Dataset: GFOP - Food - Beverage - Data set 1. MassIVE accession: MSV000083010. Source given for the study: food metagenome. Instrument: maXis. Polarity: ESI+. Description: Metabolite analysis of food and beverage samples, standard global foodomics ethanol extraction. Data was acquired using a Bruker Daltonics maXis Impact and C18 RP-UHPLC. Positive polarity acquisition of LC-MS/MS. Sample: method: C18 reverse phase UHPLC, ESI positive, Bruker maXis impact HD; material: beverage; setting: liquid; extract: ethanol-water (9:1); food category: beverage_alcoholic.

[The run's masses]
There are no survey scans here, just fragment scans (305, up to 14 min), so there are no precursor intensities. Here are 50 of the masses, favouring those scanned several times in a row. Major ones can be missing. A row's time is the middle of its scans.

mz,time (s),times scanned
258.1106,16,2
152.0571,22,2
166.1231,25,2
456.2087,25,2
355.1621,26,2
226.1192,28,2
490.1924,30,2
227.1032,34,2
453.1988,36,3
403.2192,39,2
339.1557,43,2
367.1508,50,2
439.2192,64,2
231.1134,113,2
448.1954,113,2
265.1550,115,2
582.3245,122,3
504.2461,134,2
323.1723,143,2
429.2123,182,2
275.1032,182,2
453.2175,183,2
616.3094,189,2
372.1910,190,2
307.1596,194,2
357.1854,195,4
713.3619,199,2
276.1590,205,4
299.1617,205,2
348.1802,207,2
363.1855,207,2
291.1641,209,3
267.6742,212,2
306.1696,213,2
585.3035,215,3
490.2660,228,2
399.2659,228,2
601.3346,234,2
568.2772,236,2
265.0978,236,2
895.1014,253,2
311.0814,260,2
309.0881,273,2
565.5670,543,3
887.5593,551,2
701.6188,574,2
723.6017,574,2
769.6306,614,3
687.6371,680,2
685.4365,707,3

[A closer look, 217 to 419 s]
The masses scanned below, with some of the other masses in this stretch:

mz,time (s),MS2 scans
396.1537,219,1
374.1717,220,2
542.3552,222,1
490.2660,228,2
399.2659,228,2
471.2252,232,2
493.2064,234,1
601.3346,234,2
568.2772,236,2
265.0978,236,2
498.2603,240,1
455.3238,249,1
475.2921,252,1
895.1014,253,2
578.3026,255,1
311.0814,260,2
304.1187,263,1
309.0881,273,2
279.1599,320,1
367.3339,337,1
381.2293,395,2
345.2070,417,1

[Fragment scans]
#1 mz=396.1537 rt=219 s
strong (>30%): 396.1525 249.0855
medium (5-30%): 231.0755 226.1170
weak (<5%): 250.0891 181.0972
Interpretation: Ion C19H23N3NaO5+, likely [M+Na]+ of C19H23N3O5; structure open. This scan alone may not settle the call. Confidence 0.93.
Structure candidates for C19H23N3O5 [M+Na]+, most likely first: O=C1CCC(C(=O)N2CCCC2C(=O)NC(Cc2ccccc2)C(=O)O)N1 (in silico), p=0.13; other, p=0.87
Assigned peaks: 181.0972 C9H13N2O2+; 226.1170 C8H17N3NaO3+; 231.0755 C10H12N2NaO3+; 249.0855 C10H14N2NaO4+; 396.1525 C19H23N3NaO5+ (precursor)

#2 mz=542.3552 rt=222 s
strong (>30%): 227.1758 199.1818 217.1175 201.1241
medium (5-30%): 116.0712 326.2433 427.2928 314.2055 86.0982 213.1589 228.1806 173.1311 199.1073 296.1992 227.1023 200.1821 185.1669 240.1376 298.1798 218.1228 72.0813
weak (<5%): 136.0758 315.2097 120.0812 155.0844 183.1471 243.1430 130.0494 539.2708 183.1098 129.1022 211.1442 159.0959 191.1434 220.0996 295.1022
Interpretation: Ion formula probably C26H48N5O7+. Confidence 0.80.
Structure candidates for C26H47N5O7 [M+H]+, most likely first: CCC(C)C(NC(=O)C(N)CC(C)C)C(=O)NC(C(=O)NC(C(=O)N1CCCC1C(=O)O)C(C)O)C(C)C, p=0.09; CCC(C)C(NC(=O)C(N)CC(C)C)C(=O)NC(C(=O)NC(C(=O)N1CCCC1C(=O)O)C(C)C)C(C)O (in silico), p=0.04; CCC(C)C(NC(=O)C(CC(C)C)NC(=O)C(N)C(C)C)C(=O)NC(C(=O)N1CCCC1C(=O)O)C(C)O (in silico), p=0.04; other, p=0.83
Assigned peaks: 72.0813 C4H10N+; 116.0712 C5H10NO2+; 120.0812 C8H10N+; 136.0758 C8H10NO+; 199.1818 C11H23N2O+; 201.1241 C9H17N2O3+; 227.1758 C12H23N2O2+; 314.2055 C10H28N5O6+; 326.2433 C17H32N3O3+; 427.2928 C21H39N4O5+

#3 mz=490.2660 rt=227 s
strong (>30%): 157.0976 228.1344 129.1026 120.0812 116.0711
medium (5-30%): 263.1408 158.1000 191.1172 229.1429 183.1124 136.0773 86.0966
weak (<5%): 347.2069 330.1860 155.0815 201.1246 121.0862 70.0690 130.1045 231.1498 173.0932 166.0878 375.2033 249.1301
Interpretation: Small ions: 157.0976 C7H13N2O2+, 129.1026 C6H13N2O+, 120.0812 C8H10N+, 116.0711 C5H10NO2+, 86.0966 C5H12N+.

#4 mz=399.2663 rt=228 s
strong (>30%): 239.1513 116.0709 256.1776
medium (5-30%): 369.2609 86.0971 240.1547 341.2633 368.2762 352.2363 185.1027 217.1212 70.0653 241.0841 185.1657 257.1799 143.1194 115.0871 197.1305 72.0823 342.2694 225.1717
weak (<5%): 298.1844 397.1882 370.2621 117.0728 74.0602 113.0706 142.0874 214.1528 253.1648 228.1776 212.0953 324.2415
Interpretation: Small ions: 116.0709 C5H10NO2+, 115.0871 C5H11N2O+, 86.0971 C5H12N+, 70.0653 C4H8N+.

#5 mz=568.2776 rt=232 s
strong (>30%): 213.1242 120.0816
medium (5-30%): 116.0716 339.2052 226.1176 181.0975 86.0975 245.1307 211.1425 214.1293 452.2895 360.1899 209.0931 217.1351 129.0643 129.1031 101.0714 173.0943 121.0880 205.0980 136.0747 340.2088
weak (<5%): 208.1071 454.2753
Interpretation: Ion C29H38N5O7+, likely [M+H]+ of C29H37N5O7; structure open. Confidence 0.71.
Structure candidates for C29H37N5O7 [M+H]+, most likely first: O=C1CCC(C(=O)N2CCCC2C(=O)NC(Cc2ccccc2)C(=O)N2CCCC2C(=O)N2CCCC2C(=O)O)N1 (in silico), p=0.19; other, p=0.81
Assigned peaks: 86.0975 C5H12N+; 101.0714 C4H9N2O+; 116.0716 C5H10NO2+; 120.0816 C8H10N+; 129.1031 C6H13N2O+; 181.0975 C9H13N2O2+; 205.0980 C11H13N2O2+; 209.0931 C10H13N2O3+; 211.1425 C9H17N5O+•; 213.1242 C10H17N2O3+; 217.1351 C13H17N2O+; 360.1899 C14H26N5O6+

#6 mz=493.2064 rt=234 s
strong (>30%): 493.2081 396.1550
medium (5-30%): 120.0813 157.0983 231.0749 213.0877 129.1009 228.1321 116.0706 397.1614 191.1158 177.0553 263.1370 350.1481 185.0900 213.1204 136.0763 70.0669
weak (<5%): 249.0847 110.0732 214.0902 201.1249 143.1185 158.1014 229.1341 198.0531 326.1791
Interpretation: Small ions: 143.1185 C7H15N2O+, 136.0763 C8H10NO+, 120.0813 C8H10N+, 116.0706 C5H10NO2+.

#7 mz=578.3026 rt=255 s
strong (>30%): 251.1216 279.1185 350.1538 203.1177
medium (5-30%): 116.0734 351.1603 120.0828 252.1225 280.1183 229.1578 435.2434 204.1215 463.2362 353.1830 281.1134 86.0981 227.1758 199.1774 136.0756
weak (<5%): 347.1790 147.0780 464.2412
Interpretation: Ion formula probably C28H44N5O6S+. Confidence 0.56.
Structure candidates for C28H43N5O6S [M+H]+, most likely first: CSCCC(NC(=O)C(N)Cc1ccccc1)C(=O)NC(CC(C)C)C(=O)NC(C)C(=O)N1CCCC1C(=O)O (in silico), p=0.11; other, p=0.89
Assigned peaks: 136.0756 C8H10NO+; 203.1177 C12H15N2O+; 227.1758 C12H23N2O2+; 229.1578 C14H19N3+•; 251.1216 C13H19N2OS+; 280.1183 C14H18NO5+; 281.1134 C13H17N2O5+; 347.1790 C19H27N2O2S+; 350.1538 C17H24N3O3S+; 353.1830 C16H25N4O5+; 435.2434 C22H35N4O3S+; 463.2362 C26H31N4O4+

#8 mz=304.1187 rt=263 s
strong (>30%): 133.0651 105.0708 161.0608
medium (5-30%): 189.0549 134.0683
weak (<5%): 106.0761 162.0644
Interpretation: Ion formula probably C16H18NO5+. Confidence 0.70.
Assigned peaks: 105.0708 C8H9+; 133.0651 C9H9O+; 161.0608 C10H9O2+; 189.0549 C11H9O3+

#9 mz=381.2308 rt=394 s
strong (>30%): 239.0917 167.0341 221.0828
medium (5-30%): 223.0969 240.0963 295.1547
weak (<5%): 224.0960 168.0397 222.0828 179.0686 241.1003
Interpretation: Ion C21H33O6+, likely [M+H]+ of C21H32O6; structure open. Confidence 0.83.
Assigned peaks: 167.0341 C8H7O4+; 223.0969 C12H15O4+; 239.0917 C12H15O5+; 295.1547 C16H23O5+ (loss of C5H10O)

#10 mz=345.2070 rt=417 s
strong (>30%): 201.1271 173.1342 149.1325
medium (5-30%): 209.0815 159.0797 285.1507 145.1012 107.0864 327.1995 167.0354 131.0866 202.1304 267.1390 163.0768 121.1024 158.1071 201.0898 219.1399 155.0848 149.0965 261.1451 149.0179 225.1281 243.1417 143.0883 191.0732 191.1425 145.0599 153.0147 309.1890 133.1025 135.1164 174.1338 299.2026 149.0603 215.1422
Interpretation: Ion C21H29O4+, likely [M+H]+ of C21H28O4; structure open. Confidence 0.79.
Assigned peaks: 107.0864 C8H11+; 121.1024 C9H13+; 131.0866 C10H11+; 133.1025 C10H13+; 135.1164 C10H15+; 145.1012 C11H13+; 149.0603 C9H9O2+; 149.0965 C10H13O+; 149.1325 C11H17+; 163.0768 C10H11O2+; 167.0354 C8H7O4+; 201.1271 C14H17O+; 209.0815 C11H13O4+; 225.1281 C16H17O+; 267.1390 C18H19O2+; 285.1507 C18H21O3+ (loss of C3H8O); 299.2026 C20H27O2+ (loss of CH2O2)

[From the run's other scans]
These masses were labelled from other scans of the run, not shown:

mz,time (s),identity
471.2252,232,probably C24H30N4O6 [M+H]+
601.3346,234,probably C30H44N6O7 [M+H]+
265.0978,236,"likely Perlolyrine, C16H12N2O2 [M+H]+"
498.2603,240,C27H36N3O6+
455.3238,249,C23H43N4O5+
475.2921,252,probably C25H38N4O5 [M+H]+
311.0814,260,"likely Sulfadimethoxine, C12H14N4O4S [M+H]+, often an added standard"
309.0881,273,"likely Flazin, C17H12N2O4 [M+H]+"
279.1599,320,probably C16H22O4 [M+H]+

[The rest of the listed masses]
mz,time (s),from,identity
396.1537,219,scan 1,probably C19H23N3O5 [M+Na]+
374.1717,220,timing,probably [M+H]+ of the molecule that gives 396.1537 (C19H23N3O5)
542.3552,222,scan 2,tentatively C26H48N5O7+
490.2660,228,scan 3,not assigned
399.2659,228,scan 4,not assigned
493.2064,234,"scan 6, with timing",probably [M+Na]+ of the molecule that gives 471.2252 (C24H30N4O6)
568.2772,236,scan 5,probably C29H37N5O7 [M+H]+
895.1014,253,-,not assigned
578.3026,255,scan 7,tentatively C28H44N5O6S+
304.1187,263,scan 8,tentatively C16H18NO5+
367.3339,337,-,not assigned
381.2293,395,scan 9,probably C21H32O6 [M+H]+
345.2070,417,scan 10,probably C21H28O4 [M+H]+

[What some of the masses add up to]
- At 219 s, 2 masses probably come from one molecule, C19H23N3O5: 396.1537 [M+Na]+ and 374.1717 [M+H]+.
- At 232 s, 2 masses probably come from one molecule, C24H30N4O6: 471.2252 [M+H]+ and 493.2064 [M+Na]+.